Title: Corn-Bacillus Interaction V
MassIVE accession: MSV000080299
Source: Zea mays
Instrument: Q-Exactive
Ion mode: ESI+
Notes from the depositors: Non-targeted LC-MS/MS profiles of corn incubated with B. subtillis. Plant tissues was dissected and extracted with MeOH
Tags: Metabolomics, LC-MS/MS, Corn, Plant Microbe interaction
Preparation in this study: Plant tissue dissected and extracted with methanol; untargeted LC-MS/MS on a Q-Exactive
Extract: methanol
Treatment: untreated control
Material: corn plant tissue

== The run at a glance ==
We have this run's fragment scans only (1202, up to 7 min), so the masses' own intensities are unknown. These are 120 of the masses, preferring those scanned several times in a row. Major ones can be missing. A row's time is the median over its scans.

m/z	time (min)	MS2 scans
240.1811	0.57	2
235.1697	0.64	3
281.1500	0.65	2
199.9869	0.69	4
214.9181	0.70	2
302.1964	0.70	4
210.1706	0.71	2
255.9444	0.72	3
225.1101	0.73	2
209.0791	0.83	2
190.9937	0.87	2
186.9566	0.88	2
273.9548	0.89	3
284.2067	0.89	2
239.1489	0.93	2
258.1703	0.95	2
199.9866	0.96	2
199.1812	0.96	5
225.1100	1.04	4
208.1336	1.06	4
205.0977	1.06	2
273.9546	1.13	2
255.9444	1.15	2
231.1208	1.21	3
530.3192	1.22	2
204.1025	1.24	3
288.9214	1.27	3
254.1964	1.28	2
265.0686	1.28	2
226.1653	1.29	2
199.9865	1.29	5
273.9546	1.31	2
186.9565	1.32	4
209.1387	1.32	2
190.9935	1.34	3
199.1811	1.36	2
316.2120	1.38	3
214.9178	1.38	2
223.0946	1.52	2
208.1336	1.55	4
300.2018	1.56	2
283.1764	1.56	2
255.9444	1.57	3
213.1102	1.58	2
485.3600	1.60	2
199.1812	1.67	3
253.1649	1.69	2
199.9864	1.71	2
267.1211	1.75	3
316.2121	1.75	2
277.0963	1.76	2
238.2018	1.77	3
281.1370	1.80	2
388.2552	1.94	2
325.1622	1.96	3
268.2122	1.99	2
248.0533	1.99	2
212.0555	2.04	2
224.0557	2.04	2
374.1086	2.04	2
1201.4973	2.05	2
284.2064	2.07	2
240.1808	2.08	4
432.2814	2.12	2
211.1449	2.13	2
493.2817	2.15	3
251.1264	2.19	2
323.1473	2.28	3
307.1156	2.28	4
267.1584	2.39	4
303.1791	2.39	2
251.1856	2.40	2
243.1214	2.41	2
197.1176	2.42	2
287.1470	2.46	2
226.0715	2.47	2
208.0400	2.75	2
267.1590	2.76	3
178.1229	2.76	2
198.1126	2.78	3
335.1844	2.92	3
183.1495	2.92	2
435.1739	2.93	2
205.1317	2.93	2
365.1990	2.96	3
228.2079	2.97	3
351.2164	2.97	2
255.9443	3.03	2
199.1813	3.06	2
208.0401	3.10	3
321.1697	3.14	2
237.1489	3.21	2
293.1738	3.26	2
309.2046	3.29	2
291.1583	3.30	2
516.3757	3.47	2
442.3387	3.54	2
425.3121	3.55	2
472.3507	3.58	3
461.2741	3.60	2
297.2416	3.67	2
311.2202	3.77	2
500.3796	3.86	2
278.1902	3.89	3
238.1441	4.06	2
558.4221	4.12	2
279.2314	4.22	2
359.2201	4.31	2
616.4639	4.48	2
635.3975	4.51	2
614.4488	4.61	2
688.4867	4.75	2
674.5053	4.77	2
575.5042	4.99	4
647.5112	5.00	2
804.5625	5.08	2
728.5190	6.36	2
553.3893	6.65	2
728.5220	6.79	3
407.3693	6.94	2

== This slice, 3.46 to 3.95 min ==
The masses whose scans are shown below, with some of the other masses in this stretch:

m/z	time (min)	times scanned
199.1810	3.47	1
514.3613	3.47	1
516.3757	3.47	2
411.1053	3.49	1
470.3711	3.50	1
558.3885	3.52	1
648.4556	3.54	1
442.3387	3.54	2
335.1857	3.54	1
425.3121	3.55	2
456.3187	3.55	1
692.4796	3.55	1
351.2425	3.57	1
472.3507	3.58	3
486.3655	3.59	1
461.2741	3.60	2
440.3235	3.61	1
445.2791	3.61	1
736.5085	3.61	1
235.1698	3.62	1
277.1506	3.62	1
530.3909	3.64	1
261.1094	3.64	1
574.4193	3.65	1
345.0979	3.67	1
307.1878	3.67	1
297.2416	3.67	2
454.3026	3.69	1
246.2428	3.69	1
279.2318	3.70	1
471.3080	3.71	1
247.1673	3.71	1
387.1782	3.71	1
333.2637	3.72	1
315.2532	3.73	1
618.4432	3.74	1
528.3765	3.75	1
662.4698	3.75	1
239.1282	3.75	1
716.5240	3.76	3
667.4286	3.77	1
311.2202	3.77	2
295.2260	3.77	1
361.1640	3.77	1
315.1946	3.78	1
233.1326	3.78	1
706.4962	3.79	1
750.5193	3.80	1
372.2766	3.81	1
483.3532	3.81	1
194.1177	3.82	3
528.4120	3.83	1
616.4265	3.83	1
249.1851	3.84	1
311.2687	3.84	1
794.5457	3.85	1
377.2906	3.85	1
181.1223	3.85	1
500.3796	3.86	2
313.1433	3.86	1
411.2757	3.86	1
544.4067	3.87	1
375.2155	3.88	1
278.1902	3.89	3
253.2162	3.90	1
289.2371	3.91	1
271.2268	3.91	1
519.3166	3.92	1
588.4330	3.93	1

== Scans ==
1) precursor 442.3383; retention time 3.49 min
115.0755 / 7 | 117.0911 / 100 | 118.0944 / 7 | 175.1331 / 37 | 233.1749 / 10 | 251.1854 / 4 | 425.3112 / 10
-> Likely PPG (7), CC(O)COC(C)COC(C)COC(C)COC(C)COC(C)COC(C)CO (C21H44O8, [M+NH4]+). Confidence 0.76. Class: Organooxygen compounds.
Fragment ions:
  425.3112 C21H45O8+ (loss of NH3)
  251.1854 C12H27O5+
  233.1749 C12H25O4+
  175.1331 C9H19O3+
  117.0911 C6H13O2+
  115.0755 C6H11O2+
Chance of each structure for C21H44O8 [M+NH4]+:
  PPG (7), CC(O)COC(C)COC(C)COC(C)COC(C)COC(C)COC(C)CO, p=0.76
  CC(O)COCC(C)OCC(C)OCC(C)OCC(C)OCC(C)OCC(C)O, p=0.04
  other, p=0.20

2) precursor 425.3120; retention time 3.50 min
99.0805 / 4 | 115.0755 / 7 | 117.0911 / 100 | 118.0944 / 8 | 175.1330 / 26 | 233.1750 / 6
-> Comes out with scan 1, and together they fit one molecule, C21H44O8, as [M+NH4]+ there and [M+H]+ here. Tentatively PPG (7), CC(O)COC(C)COC(C)COC(C)COC(C)COC(C)COC(C)CO (C21H44O8, [M+H]+). Confidence 0.68. Class: Organooxygen compounds.
Fragment ions:
  233.1750 C12H25O4+
  175.1330 C9H19O3+
  117.0911 C6H13O2+
  115.0755 C6H11O2+
  99.0805 C6H11O+
Chance of each structure for C21H44O8 [M+H]+:
  PPG (7), CC(O)COC(C)COC(C)COC(C)COC(C)COC(C)COC(C)CO, p=0.68
  CC(O)COCC(C)OCC(C)OCC(C)OCC(C)OCC(C)OCC(C)O, p=0.07
  OCCCOCCCOCCCOCCCOCCCOCCCOCCCO, p=0.06
  other, p=0.19

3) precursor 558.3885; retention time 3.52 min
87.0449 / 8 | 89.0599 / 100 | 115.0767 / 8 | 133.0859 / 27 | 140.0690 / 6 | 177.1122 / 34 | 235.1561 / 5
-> By mass alone: 89.0599 C4H9O2+, 87.0449 C4H7O2+. Possible markers: 89.0599 (polyethylene glycol unit).

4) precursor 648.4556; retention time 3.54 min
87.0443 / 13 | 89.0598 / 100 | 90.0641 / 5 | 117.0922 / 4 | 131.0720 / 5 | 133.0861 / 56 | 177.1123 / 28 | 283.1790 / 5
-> Ion C30H66NO13+, likely [M+NH4]+ of C30H62O13; structure open. Confidence 0.78. Class: Organooxygen compounds.
Fragment ions:
  177.1123 C8H17O4+
  133.0861 C6H13O3+
  89.0598 C4H9O2+
  87.0443 C4H7O2+
Chance of each structure for C30H62O13 [M+NH4]+:
  CC(CO)OCC(C)OCC(C)OCC(C)OCC(C)OCC(C)OCCOCCOCCOCCOCCOCCO (in silico), p=0.10
  CCCCCCOCCOCCOCCOCCOCCOCCOCCOCCOCCOCCOCCOCCO, p=0.03
  other, p=0.87

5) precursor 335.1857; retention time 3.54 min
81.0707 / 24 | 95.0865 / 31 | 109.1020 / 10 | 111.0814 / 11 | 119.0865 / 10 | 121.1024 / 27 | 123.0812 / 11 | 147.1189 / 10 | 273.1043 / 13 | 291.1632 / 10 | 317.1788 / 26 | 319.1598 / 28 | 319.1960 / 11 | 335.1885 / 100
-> By mass alone: 123.0812 C8H11O+, 119.0865 C9H11+, 111.0814 C7H11O+, 109.1020 C8H13+, 95.0865 C7H11+, 81.0707 C6H9+.

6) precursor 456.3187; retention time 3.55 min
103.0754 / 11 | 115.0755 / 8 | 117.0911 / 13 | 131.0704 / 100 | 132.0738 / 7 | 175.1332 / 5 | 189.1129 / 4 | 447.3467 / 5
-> Ion C21H46NO9+, likely [M+NH4]+ of C21H42O9; structure open. Confidence 0.98. Class: Organooxygen compounds.
Fragment ions:
  189.1129 C9H17O4+
  175.1332 C9H19O3+
  131.0704 C6H11O3+
  117.0911 C6H13O2+
  115.0755 C6H11O2+
  103.0754 C5H11O2+
Chance of each structure for C21H42O9 [M+NH4]+:
  CC(O)COC(C)COC(C)COC(C)COC(C)COC(C)COC(C)C(=O)O (in silico), p=0.19
  CC(O)COC(C)COC(C)COC(C)COC(C)COC(C)COCCC(=O)O, p=0.08
  other, p=0.73

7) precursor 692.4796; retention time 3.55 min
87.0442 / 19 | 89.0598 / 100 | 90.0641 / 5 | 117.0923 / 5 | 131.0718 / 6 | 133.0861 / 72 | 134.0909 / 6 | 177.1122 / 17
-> Tentative composition C32H70NO14+. Confidence 0.67. Class: Organooxygen compounds.
Fragment ions:
  177.1122 C8H17O4+
  133.0861 C6H13O3+
  89.0598 C4H9O2+
  87.0442 C4H7O2+
Chance of each structure for C32H66O14 [M+NH4]+:
  CC(CO)OCC(C)OCC(C)OCC(C)OCC(C)OCC(C)OCCOCCOCCOCCOCCOCCOCCO (in silico), p=0.10
  other, p=0.90

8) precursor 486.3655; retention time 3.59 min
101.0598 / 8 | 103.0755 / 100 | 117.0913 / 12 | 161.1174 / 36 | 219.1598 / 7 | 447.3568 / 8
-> Ion C23H52NO9+, likely [M+NH4]+ of C23H48O9; structure open. A better scan would help confirm this. Confidence 0.87.
Fragment ions:
  219.1598 C11H23O4+
  161.1174 C8H17O3+
  117.0913 C6H13O2+
  103.0755 C5H11O2+
  101.0598 C5H9O2+

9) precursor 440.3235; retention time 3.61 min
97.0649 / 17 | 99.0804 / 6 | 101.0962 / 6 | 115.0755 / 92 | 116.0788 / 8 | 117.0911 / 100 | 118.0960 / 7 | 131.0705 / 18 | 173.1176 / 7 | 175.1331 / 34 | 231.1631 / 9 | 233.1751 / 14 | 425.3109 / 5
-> Ion C21H46NO8+, likely [M+NH4]+ of C21H42O8; structure open. Confidence 0.88. Class: Organooxygen compounds. A better scan would help confirm this.
Fragment ions:
  233.1751 C12H25O4+
  175.1331 C9H19O3+
  173.1176 C9H17O3+
  131.0705 C6H11O3+
  117.0911 C6H13O2+
  115.0755 C6H11O2+
  101.0962 C6H13O+
  99.0804 C6H11O+
  97.0649 C6H9O+
Chance of each structure for C21H42O8 [M+NH4]+:
  CC(O)COC(C)COC(C)COC(C)COC(C)COC(C)COCC1CO1 (in silico), p=0.10
  other, p=0.90

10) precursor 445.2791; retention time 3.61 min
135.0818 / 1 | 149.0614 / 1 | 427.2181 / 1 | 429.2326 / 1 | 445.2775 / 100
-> Appears at about the same time as scan 9, and the two masses fit one molecule, C21H42O8, as [M+NH4]+ there and [M+Na]+ here. That would make the ion C21H42NaO8+.

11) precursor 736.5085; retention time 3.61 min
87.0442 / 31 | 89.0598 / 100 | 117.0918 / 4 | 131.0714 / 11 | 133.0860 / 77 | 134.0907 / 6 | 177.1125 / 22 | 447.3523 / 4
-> Ion C34H74NO15+, likely [M+NH4]+ of C34H70O15; structure open. Confidence 0.79. Class: Organooxygen compounds. A better scan would help confirm this.
Fragment ions:
  177.1125 C8H17O4+
  133.0860 C6H13O3+
  117.0918 C6H13O2+
  89.0598 C4H9O2+
  87.0442 C4H7O2+
Chance of each structure for C34H70O15 [M+NH4]+:
  CCCCCCOCCOCCOCCOCCOCCOCCOCCOCCOCCOCCOCCOCCOCCOCCO (in silico), p=0.13
  other, p=0.87

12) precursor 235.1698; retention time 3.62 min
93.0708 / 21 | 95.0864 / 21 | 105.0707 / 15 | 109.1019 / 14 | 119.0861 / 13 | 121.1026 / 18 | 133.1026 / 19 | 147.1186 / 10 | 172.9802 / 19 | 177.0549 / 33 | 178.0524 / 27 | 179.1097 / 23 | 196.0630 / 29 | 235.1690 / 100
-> Composition C15H23O2+; not identified further.

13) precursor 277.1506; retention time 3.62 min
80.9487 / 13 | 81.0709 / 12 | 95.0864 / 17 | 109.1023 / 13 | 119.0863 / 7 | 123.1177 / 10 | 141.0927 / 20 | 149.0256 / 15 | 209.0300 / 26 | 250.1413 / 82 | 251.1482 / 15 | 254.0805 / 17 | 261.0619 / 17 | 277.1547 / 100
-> Unassigned.

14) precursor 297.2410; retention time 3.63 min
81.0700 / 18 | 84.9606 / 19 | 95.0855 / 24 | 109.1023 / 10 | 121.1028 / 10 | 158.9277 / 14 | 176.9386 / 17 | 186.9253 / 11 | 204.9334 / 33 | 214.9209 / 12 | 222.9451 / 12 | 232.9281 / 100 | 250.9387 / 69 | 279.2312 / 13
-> Likely inorganic or metal-containing ion. Confidence 0.80.

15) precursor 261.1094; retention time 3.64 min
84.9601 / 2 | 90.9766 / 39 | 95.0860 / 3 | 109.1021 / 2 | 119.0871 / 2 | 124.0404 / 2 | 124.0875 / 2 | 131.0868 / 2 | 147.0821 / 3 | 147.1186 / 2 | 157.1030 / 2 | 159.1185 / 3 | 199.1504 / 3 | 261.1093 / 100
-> Tentative composition C13H18NaO4+. Another ion of the same compound would help confirm this.

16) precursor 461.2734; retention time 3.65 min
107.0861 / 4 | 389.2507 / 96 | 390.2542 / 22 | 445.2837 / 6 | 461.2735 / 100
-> Elutes with scan 6, and the two masses fit one molecule, C21H42O9, as [M+NH4]+ there and [M+Na]+ here. [M+Na]+ of C21H42O9; a weak lead is CCCCCCOCCOCCOCCOCCOCCOCCOCCC(=O)O or something close to it. Confidence 0.50. Class: Carboxylic acids and derivatives.
Fragment ions:
  461.2735 C21H42NaO9+ precursor
  389.2507 C18H38NaO7+ (loss of C3H4O2)
  107.0861 C8H11+
Chance of each structure for C21H42O9 [M+Na]+:
  CCCCCCOCCOCCOCCOCCOCCOCCOCCC(=O)O, p=0.38
  CC(O)COC(C)COC(C)COC(C)COC(C)COC(C)COCCC(=O)O, p=0.17
  CC(O)COC(C)COC(C)COC(C)COC(C)COC(C)COC(C)C(=O)O (in silico), p=0.03
  other, p=0.42

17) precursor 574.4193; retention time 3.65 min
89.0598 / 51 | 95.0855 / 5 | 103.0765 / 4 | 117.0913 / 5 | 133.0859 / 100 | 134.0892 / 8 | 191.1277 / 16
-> Ion C27H60NO11+, likely [M+NH4]+ of C27H56O11; structure open. Confidence 0.89. Class: Organooxygen compounds.
Fragment ions:
  191.1277 C9H19O4+
  133.0859 C6H13O3+
  117.0913 C6H13O2+
  95.0855 C7H11+
  89.0598 C4H9O2+
Chance of each structure for C27H56O11 [M+NH4]+:
  CC(CO)OCC(C)OCC(C)OCC(C)OCC(C)OCC(C)OCC(C)OCCOCCOCCO (in silico), p=0.14
  other, p=0.86

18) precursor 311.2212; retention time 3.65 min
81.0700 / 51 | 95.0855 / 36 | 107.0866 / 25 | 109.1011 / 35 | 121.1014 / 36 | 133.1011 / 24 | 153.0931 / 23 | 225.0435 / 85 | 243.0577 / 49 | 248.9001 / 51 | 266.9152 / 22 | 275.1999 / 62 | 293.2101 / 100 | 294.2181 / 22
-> Composition C18H31O4+; not identified further. Confidence 0.96.
Fragment ions:
  294.2181 C18H30O3+•
  293.2101 C18H29O3+ (loss of H2O)
  275.1999 C18H27O2+ (loss of 2 H2O)
  133.1011 C10H13+
  121.1014 C9H13+
  109.1011 C8H13+
  95.0855 C7H11+
  81.0700 C6H9+

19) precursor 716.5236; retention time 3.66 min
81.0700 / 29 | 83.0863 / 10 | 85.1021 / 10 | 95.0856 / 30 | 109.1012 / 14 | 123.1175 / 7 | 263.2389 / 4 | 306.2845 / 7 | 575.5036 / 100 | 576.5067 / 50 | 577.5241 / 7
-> [M+H]+ of PE 34:2, C39H74NO8P (rule-based lipid annotation).
Fragment ions:
  575.5036 C37H67O4+
  123.1175 C9H15+
  109.1012 C8H13+
  95.0856 C7H11+
  85.1021 C6H13+
  83.0863 C6H11+
  81.0700 C6H9+

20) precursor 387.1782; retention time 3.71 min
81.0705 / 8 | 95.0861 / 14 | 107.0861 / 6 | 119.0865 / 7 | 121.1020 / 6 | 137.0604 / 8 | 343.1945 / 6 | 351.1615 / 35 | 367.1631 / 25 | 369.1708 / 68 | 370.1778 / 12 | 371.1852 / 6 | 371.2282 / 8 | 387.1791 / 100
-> Composition C20H28NaO6+; not identified further.

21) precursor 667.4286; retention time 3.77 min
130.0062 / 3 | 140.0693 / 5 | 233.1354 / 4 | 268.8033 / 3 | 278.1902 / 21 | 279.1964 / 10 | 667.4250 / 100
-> Tentative composition C31H64NaO13+. Another ion of the same compound would help confirm this.

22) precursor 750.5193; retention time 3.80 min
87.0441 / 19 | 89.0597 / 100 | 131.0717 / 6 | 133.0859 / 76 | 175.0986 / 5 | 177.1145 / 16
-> By mass alone: 89.0597 C4H9O2+, 87.0441 C4H7O2+. Possible markers: 89.0597 (polyethylene glycol unit).

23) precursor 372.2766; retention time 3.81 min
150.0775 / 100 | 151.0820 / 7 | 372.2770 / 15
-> Tentative composition C20H38NO5+. A better scan would help confirm this.

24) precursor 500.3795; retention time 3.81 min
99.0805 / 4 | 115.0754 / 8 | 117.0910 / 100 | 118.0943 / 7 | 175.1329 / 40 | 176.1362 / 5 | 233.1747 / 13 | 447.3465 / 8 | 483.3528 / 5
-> Likely PPG (8), CC(O)COC(C)COC(C)COC(C)COC(C)COC(C)COC(C)COC(C)CO (C24H50O9, [M+NH4]+). Confidence 0.77. Class: Organooxygen compounds.
Fragment ions:
  483.3528 C24H51O9+ (loss of NH3)
  233.1747 C12H25O4+
  175.1329 C9H19O3+
  117.0910 C6H13O2+
  115.0754 C6H11O2+
  99.0805 C6H11O+
Chance of each structure for C24H50O9 [M+NH4]+:
  PPG (8), CC(O)COC(C)COC(C)COC(C)COC(C)COC(C)COC(C)COC(C)CO, p=0.77
  OCCCOCCCOCCCOCCCOCCCOCCCOCCCOCCCO, p=0.05
  CC(O)COC(C)COC(C)COC(C)COCC(C)OCC(C)OCC(C)OCC(C)O, p=0.04
  other, p=0.14

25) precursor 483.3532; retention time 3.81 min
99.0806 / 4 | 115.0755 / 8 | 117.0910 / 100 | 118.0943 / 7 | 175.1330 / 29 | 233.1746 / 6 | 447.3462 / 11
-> Comes out with scan 24, and the two masses fit one molecule, C24H50O9, as [M+NH4]+ there and [M+H]+ here. Tentatively PPG (8), CC(O)COC(C)COC(C)COC(C)COC(C)COC(C)COC(C)COC(C)CO (C24H50O9, [M+H]+). Confidence 0.62. Class: Organooxygen compounds.
Fragment ions:
  233.1746 C12H25O4+
  175.1330 C9H19O3+
  117.0910 C6H13O2+
  115.0755 C6H11O2+
  99.0806 C6H11O+
Chance of each structure for C24H50O9 [M+H]+:
  PPG (8), CC(O)COC(C)COC(C)COC(C)COC(C)COC(C)COC(C)COC(C)CO, p=0.62
  CC(O)COC(C)COC(C)COC(C)COCC(C)OCC(C)OCC(C)OCC(C)O, p=0.06
  OCCCOCCCOCCCOCCCOCCCOCCCOCCCOCCCO, p=0.06
  other, p=0.26

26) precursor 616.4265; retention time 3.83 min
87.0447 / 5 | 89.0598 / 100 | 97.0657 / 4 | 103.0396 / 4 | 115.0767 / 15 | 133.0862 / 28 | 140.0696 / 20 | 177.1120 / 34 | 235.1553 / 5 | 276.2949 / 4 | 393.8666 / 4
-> By mass alone: 133.0862 C6H13O3+, 89.0598 C4H9O2+, 87.0447 C4H7O2+. Possible markers: 133.0862 (polyethylene glycol unit), 89.0598 (polyethylene glycol unit).

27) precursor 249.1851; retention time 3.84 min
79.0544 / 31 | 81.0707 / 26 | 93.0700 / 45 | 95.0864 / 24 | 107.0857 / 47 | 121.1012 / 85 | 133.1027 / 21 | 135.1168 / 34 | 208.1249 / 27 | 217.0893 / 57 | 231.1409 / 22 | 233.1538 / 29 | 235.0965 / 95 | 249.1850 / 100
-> Composition C16H25O2+; not identified further.

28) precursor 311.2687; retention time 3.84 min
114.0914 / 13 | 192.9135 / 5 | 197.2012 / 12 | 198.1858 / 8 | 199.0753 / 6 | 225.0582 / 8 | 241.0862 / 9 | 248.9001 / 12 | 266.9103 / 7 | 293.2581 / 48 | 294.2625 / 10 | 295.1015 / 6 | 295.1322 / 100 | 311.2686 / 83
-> Composition C18H35N2O2+; not identified further. A better scan would help confirm this.

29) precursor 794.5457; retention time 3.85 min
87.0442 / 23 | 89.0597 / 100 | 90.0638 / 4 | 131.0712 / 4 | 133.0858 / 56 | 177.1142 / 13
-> By mass alone: 89.0597 C4H9O2+, 87.0442 C4H7O2+. Possible markers: 89.0597 (polyethylene glycol unit).

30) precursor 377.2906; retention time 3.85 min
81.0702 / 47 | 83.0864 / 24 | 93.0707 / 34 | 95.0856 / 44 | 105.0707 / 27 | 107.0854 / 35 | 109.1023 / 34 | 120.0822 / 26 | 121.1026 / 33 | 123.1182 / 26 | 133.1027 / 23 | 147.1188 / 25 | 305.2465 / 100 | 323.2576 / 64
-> Formula candidates: C20H41O6+ 0.41. Mass differences fit 3 H2O to 323.2576. By mass alone: 107.0854 C8H11+, 105.0707 C8H9+, 95.0856 C7H11+, 93.0707 C7H9+, 83.0864 C6H11+, 81.0702 C6H9+.

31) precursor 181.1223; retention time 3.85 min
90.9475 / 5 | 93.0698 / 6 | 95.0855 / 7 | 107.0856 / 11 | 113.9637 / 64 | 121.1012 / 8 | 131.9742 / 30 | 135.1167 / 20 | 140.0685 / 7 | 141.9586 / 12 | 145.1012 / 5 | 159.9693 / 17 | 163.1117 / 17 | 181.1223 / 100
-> Ion C11H17O2+, likely [M+H]+ of C11H16O2; structure open.

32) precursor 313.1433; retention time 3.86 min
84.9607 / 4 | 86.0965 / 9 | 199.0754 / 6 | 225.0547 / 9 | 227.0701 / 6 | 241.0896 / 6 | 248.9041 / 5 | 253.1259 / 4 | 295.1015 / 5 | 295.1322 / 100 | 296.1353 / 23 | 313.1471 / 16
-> Tentative composition C19H21O4+. A better scan would help confirm this. Confidence 0.83.
Fragment ions:
  313.1471 C19H21O4+ precursor
  295.1322 C19H19O3+ (loss of H2O)
  227.0701 C14H11O3+ (loss of C5H10O)
  225.0547 C14H9O3+ (loss of C5H12O)
  199.0754 C13H11O2+

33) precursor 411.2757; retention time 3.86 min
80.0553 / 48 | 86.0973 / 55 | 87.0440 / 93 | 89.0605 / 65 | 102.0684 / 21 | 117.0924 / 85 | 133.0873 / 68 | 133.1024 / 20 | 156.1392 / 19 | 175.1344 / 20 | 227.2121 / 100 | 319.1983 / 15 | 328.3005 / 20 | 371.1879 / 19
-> By mass alone: 156.1392 C9H18NO+, 89.0605 C4H9O2+, 87.0440 C4H7O2+, 86.0973 C5H12N+. Possible markers: 89.0605 (polyethylene glycol unit), 86.0973 (leucine or isoleucine immonium).

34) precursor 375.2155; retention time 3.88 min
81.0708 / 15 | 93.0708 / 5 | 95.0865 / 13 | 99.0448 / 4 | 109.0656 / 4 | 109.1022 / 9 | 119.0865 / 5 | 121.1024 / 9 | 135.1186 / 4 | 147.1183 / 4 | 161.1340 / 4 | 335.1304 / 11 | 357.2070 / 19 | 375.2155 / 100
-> By mass alone: 119.0865 C9H11+, 109.0656 C7H9O+, 99.0448 C5H7O2+, 95.0865 C7H11+, 93.0708 C7H9+, 81.0708 C6H9+.

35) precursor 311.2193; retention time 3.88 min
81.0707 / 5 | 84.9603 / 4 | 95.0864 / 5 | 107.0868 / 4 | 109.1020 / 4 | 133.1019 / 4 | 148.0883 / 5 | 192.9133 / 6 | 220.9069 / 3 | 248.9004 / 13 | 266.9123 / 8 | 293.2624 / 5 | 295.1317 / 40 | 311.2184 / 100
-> Composition C16H32NaO4+; not identified further. Another ion of the same compound would help confirm this.

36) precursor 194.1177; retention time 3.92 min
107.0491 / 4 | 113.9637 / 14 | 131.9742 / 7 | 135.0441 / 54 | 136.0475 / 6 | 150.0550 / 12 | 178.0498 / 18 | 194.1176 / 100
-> Ion C11H16NO2+, likely [M+H]+ of C11H15NO2; structure open. Confidence 0.74.
Fragment ions:
  194.1176 C11H16NO2+ precursor
  150.0550 C8H8NO2+ (loss of C3H8)
  135.0441 C8H7O2+ (loss of C3H9N)
  107.0491 C7H7O+ (loss of C4H9NO)

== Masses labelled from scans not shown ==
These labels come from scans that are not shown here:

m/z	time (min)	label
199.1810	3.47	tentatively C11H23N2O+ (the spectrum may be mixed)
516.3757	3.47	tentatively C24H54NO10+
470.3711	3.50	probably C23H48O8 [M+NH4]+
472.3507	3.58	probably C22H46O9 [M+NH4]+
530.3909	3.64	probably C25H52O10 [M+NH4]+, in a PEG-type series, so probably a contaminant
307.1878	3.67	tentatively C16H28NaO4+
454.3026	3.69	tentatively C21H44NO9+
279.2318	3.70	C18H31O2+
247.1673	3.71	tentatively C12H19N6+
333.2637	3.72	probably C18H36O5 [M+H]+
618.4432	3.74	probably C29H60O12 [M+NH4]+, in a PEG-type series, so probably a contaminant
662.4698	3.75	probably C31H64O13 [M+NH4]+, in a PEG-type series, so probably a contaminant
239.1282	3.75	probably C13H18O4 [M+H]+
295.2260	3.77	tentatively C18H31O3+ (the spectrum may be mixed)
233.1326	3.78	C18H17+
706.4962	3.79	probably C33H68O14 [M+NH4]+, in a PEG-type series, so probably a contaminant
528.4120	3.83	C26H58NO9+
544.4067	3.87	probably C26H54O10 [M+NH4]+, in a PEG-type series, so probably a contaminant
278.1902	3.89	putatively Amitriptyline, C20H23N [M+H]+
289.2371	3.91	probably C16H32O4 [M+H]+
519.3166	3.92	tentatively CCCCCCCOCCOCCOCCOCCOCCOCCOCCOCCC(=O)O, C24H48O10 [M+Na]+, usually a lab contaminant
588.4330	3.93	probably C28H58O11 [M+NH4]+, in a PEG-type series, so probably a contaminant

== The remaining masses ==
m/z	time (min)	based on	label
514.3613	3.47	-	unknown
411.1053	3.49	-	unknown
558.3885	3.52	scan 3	unknown
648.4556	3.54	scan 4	probably C30H62O13 [M+NH4]+
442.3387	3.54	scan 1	likely PPG (7), C21H44O8 [M+NH4]+, usually a lab contaminant
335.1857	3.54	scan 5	unknown
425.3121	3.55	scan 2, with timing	probably [M+H]+ of the molecule that gives 442.3387 (likely PPG (7)), usually a lab contaminant
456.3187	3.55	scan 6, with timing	probably [M+NH4]+ of the molecule that gives 461.2741 (tentatively CCCCCCOCCOCCOCCOCCOCCOCCOCCC(=O)O or an isomer), usually a lab contaminant
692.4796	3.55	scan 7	tentatively C32H70NO14+
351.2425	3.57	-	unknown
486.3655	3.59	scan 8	probably C23H48O9 [M+NH4]+, in a PEG-type series, so probably a contaminant
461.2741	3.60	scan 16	tentatively CCCCCCOCCOCCOCCOCCOCCOCCOCCC(=O)O or an isomer, C21H42O9 [M+Na]+, usually a lab contaminant
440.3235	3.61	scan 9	probably C21H42O8 [M+NH4]+
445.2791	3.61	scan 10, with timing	probably [M+Na]+ of the molecule that gives 440.3235 (C21H42O8)
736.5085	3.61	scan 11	probably C34H70O15 [M+NH4]+
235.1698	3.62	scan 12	probably C15H23O2+
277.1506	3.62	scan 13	unknown
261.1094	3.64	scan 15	tentatively C13H18NaO4+
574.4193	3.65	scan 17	probably C27H56O11 [M+NH4]+, in a PEG-type series, so probably a contaminant
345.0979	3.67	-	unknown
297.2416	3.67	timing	probably [M+H-2H2O]+ of the molecule that gives 333.2637 (C18H36O5)
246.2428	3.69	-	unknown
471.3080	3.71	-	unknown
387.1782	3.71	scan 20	probably C20H28NaO6+
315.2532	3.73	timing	probably [M+H-H2O]+ of the molecule that gives 333.2637 (C18H36O5)
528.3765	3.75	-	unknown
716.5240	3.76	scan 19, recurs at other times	PE 34:2, C39H74NO8P [M+H]+ (perhaps background, or a peak's tail)
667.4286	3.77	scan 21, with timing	probably [M+Na]+ of the molecule that gives 662.4698 (C31H64O13), in a PEG-type series, so probably a contaminant
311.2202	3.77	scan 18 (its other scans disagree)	C18H31O4+
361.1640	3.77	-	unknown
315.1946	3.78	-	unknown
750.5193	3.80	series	likely an ethoxylated polymer, in a series with steps of C2H4O
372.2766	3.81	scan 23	tentatively C20H38NO5+
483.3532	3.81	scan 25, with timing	probably [M+H]+ of the molecule that gives 500.3796 (likely PPG (8)), usually a lab contaminant
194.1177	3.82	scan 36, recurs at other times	probably C11H15NO2 [M+H]+ (perhaps background, or a peak's tail)
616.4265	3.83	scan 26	unknown
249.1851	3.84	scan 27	probably C16H25O2+
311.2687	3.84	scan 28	probably C18H35N2O2+
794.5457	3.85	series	likely an ethoxylated polymer, in a series with steps of C2H4O
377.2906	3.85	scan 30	unknown
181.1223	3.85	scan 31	probably C11H16O2 [M+H]+
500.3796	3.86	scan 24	likely PPG (8), C24H50O9 [M+NH4]+, usually a lab contaminant
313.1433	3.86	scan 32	tentatively C19H21O4+
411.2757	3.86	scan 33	unknown
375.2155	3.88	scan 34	unknown
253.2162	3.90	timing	probably [M+H-2H2O]+ of the molecule that gives 289.2371 (C16H32O4)
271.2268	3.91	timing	probably [M+H-H2O]+ of the molecule that gives 289.2371 (C16H32O4)

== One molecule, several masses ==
- At 3.54 min, 2 masses probably come from one molecule, likely PPG (7) (C21H44O8), usually a lab contaminant: 442.3387 [M+NH4]+ and 425.3121 [M+H]+.
- At 3.60 min, 2 masses probably come from one molecule, tentatively CCCCCCOCCOCCOCCOCCOCCOCCOCCC(=O)O or an isomer (C21H42O9), usually a lab contaminant: 461.2741 [M+Na]+ and 456.3187 [M+NH4]+.
- At 3.61 min, 2 masses probably come from one molecule, C21H42O8: 440.3235 [M+NH4]+ and 445.2791 [M+Na]+.
- At 3.72 min, 3 masses probably come from one molecule, C18H36O5: 333.2637 [M+H]+, 315.2532 [M+H-H2O]+ and 297.2416 [M+H-2H2O]+.
- At 3.75 min, 2 masses probably come from one molecule, C31H64O13, in a PEG-type series, so probably a contaminant: 662.4698 [M+NH4]+ and 667.4286 [M+Na]+.
- At 3.86 min, 2 masses probably come from one molecule, likely PPG (8) (C24H50O9), usually a lab contaminant: 500.3796 [M+NH4]+ and 483.3532 [M+H]+.
- At 3.91 min, 3 masses probably come from one molecule, C16H32O4: 289.2371 [M+H]+, 271.2268 [M+H-H2O]+ and 253.2162 [M+H-2H2O]+.